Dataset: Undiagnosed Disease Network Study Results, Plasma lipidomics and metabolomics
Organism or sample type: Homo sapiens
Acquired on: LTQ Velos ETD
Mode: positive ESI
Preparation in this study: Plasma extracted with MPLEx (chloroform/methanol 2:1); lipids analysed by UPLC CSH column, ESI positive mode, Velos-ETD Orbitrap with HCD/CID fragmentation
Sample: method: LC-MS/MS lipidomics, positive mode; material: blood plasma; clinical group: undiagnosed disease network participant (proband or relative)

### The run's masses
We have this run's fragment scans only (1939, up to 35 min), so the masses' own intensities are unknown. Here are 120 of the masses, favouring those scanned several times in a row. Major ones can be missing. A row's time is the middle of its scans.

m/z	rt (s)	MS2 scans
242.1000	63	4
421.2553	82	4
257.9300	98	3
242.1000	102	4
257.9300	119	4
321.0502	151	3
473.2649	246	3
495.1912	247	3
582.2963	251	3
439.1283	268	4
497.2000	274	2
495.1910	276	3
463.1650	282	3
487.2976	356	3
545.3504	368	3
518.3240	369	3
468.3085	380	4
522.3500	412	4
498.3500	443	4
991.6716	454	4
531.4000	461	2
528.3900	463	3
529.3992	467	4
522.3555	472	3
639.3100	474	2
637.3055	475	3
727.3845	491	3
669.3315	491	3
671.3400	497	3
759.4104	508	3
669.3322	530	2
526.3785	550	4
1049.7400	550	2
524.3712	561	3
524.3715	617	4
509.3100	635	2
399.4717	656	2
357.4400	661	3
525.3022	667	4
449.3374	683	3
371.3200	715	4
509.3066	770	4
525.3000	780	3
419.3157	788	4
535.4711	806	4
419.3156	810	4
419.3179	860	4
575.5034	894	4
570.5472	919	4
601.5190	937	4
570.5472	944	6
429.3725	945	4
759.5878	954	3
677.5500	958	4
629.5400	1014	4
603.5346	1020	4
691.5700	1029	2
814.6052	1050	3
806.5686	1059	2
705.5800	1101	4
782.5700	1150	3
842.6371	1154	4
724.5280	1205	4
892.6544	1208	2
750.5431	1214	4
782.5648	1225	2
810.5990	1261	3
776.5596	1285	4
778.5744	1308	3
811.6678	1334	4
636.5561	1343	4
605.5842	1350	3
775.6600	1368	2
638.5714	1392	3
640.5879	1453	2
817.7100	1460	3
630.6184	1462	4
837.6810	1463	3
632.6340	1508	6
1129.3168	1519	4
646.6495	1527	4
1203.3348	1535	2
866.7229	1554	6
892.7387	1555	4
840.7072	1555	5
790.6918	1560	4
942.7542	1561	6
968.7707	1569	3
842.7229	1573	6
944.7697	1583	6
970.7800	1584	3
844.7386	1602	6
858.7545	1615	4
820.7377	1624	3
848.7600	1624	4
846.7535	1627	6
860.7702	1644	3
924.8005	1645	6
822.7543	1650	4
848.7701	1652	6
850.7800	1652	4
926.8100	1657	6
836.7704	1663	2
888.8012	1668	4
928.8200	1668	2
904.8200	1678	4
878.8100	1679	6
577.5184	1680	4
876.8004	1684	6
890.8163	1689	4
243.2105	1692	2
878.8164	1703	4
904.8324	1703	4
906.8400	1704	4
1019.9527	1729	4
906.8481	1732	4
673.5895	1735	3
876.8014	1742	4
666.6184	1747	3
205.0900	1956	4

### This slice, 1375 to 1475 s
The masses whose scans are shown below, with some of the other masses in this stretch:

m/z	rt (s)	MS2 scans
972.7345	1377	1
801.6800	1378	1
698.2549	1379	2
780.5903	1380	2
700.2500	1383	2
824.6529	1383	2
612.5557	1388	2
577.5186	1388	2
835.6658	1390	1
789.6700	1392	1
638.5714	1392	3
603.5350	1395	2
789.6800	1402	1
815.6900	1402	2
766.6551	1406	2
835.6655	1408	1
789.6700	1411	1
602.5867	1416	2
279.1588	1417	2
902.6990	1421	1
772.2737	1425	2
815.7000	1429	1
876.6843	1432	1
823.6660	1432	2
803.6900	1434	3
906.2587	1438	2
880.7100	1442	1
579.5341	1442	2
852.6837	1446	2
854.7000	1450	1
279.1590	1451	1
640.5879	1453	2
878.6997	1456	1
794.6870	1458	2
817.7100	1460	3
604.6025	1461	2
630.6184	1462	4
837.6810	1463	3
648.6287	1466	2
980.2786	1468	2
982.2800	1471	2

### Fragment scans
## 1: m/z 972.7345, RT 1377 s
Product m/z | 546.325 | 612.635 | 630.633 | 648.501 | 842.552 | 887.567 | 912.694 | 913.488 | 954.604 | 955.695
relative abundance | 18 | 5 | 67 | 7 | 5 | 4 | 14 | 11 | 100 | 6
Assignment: Tentative composition C54H102NO13+. A better scan would help confirm this.

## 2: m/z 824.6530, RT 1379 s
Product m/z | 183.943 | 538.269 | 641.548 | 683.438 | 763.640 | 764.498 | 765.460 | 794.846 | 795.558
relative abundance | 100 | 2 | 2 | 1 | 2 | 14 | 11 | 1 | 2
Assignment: Tentative composition C48H91NO7P+. A better scan would help confirm this. Some main peaks are unassigned, so the spectrum may be mixed.

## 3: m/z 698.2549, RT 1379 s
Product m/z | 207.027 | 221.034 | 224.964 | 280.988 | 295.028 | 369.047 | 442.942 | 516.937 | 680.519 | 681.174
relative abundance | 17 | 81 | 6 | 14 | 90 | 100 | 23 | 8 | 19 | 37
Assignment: Likely siloxane background ion. A better scan would help confirm this. (p = 0.93)

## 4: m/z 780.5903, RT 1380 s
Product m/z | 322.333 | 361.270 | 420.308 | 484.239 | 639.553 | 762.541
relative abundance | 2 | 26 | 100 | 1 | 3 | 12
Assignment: Tentative composition C45H83NO7P+. A better scan would help confirm this.

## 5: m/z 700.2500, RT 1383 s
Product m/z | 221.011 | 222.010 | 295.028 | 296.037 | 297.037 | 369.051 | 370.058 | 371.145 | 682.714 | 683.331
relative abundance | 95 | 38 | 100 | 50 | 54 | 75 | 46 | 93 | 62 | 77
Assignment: Likely siloxane background ion. A better scan would help confirm this. (p = 0.93)

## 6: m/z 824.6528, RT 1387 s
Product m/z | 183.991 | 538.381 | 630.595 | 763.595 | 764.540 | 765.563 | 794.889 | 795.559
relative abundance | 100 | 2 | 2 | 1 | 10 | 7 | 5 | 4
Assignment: Tentative composition C48H91NO7P+. A better scan would help confirm this.

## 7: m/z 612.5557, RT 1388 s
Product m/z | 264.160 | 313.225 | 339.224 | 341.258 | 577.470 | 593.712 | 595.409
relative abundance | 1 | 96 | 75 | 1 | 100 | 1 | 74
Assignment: Tentative composition C37H74NO5+. A better scan would help confirm this. Some main peaks are unassigned, so the spectrum may be mixed.

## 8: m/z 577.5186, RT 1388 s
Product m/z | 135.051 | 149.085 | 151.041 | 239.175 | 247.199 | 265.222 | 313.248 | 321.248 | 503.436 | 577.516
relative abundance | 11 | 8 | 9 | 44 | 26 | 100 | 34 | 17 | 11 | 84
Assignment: The ion is C37H69O4+. A better scan would help confirm this. Some main peaks are unassigned, so the spectrum may be mixed.

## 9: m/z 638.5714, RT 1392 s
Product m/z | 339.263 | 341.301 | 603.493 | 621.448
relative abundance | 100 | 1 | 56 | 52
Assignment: Tentative composition C39H76NO5+. Some main peaks are unassigned, so the spectrum may be mixed.

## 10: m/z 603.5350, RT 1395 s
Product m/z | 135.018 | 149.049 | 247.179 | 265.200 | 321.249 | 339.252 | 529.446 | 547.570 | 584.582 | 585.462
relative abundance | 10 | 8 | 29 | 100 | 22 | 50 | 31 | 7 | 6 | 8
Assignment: The ion is C39H71O4+. A better scan would help confirm this. Some main peaks are unassigned, so the spectrum may be mixed.

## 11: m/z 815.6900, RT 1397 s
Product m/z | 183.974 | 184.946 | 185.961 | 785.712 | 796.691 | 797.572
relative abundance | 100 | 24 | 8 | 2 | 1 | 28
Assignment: Tentative composition C47H94N2O6P+. The selected precursor is its M+2 isotope peak.

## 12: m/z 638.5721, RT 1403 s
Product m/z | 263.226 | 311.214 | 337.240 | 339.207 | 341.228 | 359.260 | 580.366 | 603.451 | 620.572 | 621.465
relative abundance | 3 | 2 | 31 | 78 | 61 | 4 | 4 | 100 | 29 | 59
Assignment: Tentative composition C39H76NO5+. A better scan would help confirm this. Some main peaks are unassigned, so the spectrum may be mixed.

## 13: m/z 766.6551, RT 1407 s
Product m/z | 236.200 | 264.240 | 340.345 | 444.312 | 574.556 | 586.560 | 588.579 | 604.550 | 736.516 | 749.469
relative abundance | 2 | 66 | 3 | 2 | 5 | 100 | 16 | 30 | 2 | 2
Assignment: The ion is C46H88NO7+. A better scan would help confirm this.

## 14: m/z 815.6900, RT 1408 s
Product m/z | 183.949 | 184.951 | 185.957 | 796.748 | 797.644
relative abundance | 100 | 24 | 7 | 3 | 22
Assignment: Tentative composition C47H94N2O6P+. The selected precursor is its M+2 isotope peak.

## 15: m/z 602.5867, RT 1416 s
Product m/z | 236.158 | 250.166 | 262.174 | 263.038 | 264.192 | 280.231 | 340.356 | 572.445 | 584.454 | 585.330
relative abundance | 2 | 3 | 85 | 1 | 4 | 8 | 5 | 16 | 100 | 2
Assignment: The ion is C40H76NO2+. A better scan would help confirm this. Some main peaks are unassigned, so the spectrum may be mixed.

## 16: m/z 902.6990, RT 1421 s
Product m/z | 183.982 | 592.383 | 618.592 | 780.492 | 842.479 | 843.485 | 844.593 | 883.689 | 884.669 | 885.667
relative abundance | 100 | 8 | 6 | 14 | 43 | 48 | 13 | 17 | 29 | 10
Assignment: Tentative composition C54H97NO7P+. A better scan would help confirm this. Some main peaks are unassigned, so the spectrum may be mixed.

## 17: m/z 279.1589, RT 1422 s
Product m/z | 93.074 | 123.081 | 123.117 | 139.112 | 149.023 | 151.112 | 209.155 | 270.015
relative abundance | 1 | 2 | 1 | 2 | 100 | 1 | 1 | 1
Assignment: Likely Dibutyl phthalate, CCCCOC(=O)c1ccccc1C(=O)OCCCC or a close isomer (C16H22O4, [M+H]+). (p = 0.74). Likely class: Benzene and substituted derivatives.
Peak formulas, by exact mass:
149.023 C8H5O3+ loss of C8H18O

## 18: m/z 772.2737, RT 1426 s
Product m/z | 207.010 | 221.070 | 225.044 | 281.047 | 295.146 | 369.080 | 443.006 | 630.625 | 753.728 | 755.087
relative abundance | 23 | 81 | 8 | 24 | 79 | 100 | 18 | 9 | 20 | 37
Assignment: Likely siloxane background ion. A better scan would help confirm this. (p = 0.93)

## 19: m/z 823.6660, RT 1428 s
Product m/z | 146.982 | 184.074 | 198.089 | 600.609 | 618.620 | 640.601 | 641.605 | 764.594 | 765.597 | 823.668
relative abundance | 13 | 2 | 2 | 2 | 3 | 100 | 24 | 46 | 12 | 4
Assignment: Likely formula C46H93N2O6P ([M+Na]+, ion C46H93N2NaO6P+). (p = 0.90). Likely class: Sphingolipids.
Peak formulas, by exact mass:
823.668 C46H93N2NaO6P+ precursor
764.594 C43H84NNaO6P+ loss of C3H9N
146.982 C2H5NaO4P+

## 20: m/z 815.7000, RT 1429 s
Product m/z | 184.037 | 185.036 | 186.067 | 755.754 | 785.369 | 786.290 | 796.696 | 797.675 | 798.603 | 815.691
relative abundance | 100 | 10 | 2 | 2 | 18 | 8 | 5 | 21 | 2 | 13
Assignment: Probably SM 42:1;O2, C47H95N2O6P, as [M+H]+. A better scan would help confirm this. (p = 0.76).
Peak formulas, by exact mass:
815.691 C47H96N2O6P+ precursor
185.036 C8H10O3P+
184.037 C4H11NO5P+

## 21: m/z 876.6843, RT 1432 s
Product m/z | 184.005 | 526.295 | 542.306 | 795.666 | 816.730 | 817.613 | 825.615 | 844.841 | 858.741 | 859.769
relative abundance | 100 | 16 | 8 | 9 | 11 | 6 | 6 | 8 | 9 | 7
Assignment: Tentative composition C52H95NO7P+. A better scan would help confirm this. Some main peaks are unassigned, so the spectrum may be mixed.

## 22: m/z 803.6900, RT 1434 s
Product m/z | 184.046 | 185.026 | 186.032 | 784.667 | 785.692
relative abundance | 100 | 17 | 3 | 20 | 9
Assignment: Tentative composition C46H94N2O6P+. The selected precursor is its M+2 isotope peak.

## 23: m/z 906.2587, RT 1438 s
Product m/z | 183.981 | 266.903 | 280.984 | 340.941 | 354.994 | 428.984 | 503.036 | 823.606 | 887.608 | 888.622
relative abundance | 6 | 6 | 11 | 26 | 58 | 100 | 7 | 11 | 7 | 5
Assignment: Likely siloxane background ion. A better scan would help confirm this. (p = 0.93)

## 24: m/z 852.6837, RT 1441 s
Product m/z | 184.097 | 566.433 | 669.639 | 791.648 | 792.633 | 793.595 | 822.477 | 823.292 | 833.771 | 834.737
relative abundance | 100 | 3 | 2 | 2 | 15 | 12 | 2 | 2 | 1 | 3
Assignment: Probably PC O-42:4, C50H94NO7P, as [M+H]+. A better scan would help confirm this. (p = 0.78).
Peak formulas, by exact mass:
184.097 C9H14NO3+

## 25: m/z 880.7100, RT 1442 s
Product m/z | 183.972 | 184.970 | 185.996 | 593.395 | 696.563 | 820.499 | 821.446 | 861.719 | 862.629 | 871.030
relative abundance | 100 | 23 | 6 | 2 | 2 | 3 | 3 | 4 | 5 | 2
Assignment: Tentative composition C52H97NO7P+. The selected precursor is its M+2 isotope peak.

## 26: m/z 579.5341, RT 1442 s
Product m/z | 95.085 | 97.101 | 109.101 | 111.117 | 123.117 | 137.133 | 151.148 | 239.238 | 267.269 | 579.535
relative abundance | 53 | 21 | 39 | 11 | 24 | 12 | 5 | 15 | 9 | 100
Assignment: Tentative composition C37H71O4+.
Peak formulas, by exact mass:
579.535 C37H71O4+ precursor
267.269 C18H35O+
239.238 C16H31O+
151.148 C11H19+
137.133 C10H17+
123.117 C9H15+
111.117 C8H15+
109.101 C8H13+
97.101 C7H13+
95.085 C7H11+

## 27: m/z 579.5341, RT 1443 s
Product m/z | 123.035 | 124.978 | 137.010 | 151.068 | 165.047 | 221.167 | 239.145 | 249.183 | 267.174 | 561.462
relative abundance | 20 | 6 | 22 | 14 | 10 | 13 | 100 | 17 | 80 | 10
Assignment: The ion is C37H71O4+. A better scan would help confirm this.

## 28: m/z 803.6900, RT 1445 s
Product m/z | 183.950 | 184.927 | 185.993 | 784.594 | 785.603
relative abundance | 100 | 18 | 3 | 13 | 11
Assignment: Tentative composition C46H94N2O6P+. The selected precursor is its M+2 isotope peak.

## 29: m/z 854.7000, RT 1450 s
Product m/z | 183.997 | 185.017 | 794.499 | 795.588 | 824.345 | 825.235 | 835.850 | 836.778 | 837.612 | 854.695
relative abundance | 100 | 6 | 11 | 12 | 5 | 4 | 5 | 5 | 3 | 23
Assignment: Tentative composition C50H97NO7P+. A better scan would help confirm this. Some main peaks are unassigned, so the spectrum may be mixed.

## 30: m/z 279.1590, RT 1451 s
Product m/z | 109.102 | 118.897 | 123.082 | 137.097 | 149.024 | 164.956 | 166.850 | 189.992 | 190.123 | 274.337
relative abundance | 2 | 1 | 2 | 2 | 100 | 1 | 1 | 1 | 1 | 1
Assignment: Likely formula C16H22O4 ([M+H]+, ion C16H23O4+). A better scan would help confirm this. (p = 0.77).
Peak formulas, by exact mass:
149.024 C8H5O3+ loss of C8H18O
Possible structures for C16H22O4 [M+H]+ (probability):
Diisobutyl phthalate, CC(C)COC(=O)c1ccccc1C(=O)OCC(C)C, p=0.27
Dibutyl phthalate, CCCCOC(=O)c1ccccc1C(=O)OCCCC, p=0.06
Octyl hydrogen phthalate, CCCCCCCCOC(=O)c1ccccc1C(=O)O, p=0.05
MEHP, CCCCC(CC)COC(=O)c1ccccc1C(=O)O, p=0.04
none of these, p=0.58

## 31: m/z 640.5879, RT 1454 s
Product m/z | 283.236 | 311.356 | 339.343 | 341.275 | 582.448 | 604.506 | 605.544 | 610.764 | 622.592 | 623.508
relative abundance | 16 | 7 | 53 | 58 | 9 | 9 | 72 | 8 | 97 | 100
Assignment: Tentative composition C39H78NO5+.

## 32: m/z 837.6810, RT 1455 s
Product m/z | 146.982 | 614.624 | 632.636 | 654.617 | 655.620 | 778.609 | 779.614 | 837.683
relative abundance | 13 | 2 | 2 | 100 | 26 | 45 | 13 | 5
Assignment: Likely formula C47H95N2O6P ([M+Na]+, ion C47H95N2NaO6P+). (p = 0.99). Likely class: Sphingolipids.
Peak formulas, by exact mass:
837.683 C47H95N2NaO6P+ precursor
778.609 C44H86NNaO6P+ loss of C3H9N
146.982 C2H5NaO4P+

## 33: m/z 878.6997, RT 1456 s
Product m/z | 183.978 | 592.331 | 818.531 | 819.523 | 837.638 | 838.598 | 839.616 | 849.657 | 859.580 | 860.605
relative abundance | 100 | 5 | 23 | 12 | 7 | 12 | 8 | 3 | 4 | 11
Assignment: Tentative composition C52H97NO7P+. A better scan would help confirm this.

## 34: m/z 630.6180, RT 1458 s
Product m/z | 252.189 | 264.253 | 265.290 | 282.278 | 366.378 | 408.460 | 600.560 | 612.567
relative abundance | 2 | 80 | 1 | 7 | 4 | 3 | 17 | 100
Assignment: Tentative composition C42H80NO2+. A better scan would help confirm this. Some main peaks are unassigned, so the spectrum may be mixed.

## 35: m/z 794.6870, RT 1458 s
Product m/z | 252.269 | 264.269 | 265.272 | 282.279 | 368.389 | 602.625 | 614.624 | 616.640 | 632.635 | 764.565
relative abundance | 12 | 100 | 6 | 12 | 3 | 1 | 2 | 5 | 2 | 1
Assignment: Likely formula C48H93NO8 ([M+H-H2O]+, ion C48H92NO7+). (p = 0.99). Likely class: Sphingolipids.
Peak formulas, by exact mass:
616.640 C42H82NO+ loss of C6H10O6
282.279 C18H36NO+
264.269 C18H34N+
252.269 C17H34N+

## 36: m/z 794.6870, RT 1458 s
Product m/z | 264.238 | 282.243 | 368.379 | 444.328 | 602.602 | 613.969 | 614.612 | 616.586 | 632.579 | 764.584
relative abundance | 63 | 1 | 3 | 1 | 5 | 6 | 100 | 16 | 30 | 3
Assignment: The ion is C48H92NO7+. A better scan would help confirm this.

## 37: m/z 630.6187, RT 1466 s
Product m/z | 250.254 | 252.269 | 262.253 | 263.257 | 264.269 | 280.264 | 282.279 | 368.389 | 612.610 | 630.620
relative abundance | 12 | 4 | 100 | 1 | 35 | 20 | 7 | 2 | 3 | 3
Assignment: Level 3: Cer 42:2;O2 | C42H81NO3 | [M+H-H2O]+.
Peak formulas, by exact mass:
630.620 C42H80NO2+ precursor
282.279 C18H36NO+
280.264 C18H34NO+
264.269 C18H34N+
262.253 C18H32N+
252.269 C17H34N+
250.254 C17H32N+

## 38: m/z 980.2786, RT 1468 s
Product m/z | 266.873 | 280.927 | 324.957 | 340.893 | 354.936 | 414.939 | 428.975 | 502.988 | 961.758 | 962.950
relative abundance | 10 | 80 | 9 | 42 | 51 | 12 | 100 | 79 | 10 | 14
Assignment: Likely siloxane background ion. A better scan would help confirm this. (p = 0.93)

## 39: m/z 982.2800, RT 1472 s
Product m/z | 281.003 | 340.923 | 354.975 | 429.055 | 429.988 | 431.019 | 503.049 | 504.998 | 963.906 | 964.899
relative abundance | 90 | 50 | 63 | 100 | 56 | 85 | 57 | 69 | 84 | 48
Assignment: Tentative composition C43H52NO25+. A better scan would help confirm this. (p = 0.73).
Peak formulas, by exact mass:
429.988 C14H8NO15+
281.003 C7H7NO11+•

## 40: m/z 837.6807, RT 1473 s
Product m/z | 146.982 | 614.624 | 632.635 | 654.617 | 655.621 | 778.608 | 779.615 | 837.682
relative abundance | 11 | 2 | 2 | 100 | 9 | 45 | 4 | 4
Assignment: Probably SM 42:1;O2, C47H95N2O6P, as [M+Na]+. (p = 0.82).
Peak formulas, by exact mass:
837.682 C47H95N2NaO6P+ precursor
778.608 C44H86NNaO6P+ loss of C3H9N
146.982 C2H5NaO4P+

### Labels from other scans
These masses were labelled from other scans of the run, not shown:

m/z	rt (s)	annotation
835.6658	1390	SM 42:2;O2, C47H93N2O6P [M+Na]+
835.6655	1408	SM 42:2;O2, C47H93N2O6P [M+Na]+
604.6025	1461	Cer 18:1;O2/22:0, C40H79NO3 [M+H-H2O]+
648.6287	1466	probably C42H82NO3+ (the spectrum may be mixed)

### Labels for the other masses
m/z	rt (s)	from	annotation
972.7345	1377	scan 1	tentatively C54H102NO13+
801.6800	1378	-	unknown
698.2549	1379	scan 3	probably a siloxane background ion
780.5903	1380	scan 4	tentatively C45H83NO7P+
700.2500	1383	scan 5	probably a siloxane background ion
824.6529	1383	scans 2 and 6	tentatively C48H91NO7P+ (the spectrum may be mixed)
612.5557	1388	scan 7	tentatively C37H74NO5+ (the spectrum may be mixed)
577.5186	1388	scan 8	probably C37H69O4+ (the spectrum may be mixed)
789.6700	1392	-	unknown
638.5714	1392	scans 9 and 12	tentatively C39H76NO5+ (the spectrum may be mixed)
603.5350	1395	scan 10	probably C39H71O4+ (the spectrum may be mixed)
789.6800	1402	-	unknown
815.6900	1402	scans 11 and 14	perhaps an isotope peak of C47H94N2O6P+
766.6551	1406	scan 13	probably C46H88NO7+
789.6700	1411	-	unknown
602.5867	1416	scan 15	probably C40H76NO2+ (the spectrum may be mixed)
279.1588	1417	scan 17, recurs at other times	likely Dibutyl phthalate or an isomer, C16H22O4 [M+H]+, usually a lab contaminant (perhaps background, or a peak's tail)
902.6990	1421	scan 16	tentatively C54H97NO7P+ (the spectrum may be mixed)
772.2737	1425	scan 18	probably a siloxane background ion
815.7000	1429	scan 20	likely SM 42:1;O2, C47H95N2O6P [M+H]+
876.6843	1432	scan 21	tentatively C52H95NO7P+ (the spectrum may be mixed)
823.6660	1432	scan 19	probably C46H93N2O6P [M+Na]+
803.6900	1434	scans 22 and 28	perhaps an isotope peak of C46H94N2O6P+
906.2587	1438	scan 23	probably a siloxane background ion
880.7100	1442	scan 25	perhaps an isotope peak of C52H97NO7P+
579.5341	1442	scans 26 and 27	tentatively C37H71O4+
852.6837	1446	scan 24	likely PC O-42:4, C50H94NO7P [M+H]+
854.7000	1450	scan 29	tentatively C50H97NO7P+ (the spectrum may be mixed)
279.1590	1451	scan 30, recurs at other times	probably C16H22O4 [M+H]+ (perhaps background, or a peak's tail)
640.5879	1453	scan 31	tentatively C39H78NO5+
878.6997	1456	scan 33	tentatively C52H97NO7P+
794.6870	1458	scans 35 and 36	probably C48H93NO8 [M+H-H2O]+
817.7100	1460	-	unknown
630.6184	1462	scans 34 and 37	Cer 42:2;O2, C42H81NO3 [M+H-H2O]+
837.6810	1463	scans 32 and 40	likely SM 42:1;O2, C47H95N2O6P [M+Na]+
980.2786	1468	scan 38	probably a siloxane background ion
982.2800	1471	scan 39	tentatively C43H52NO25+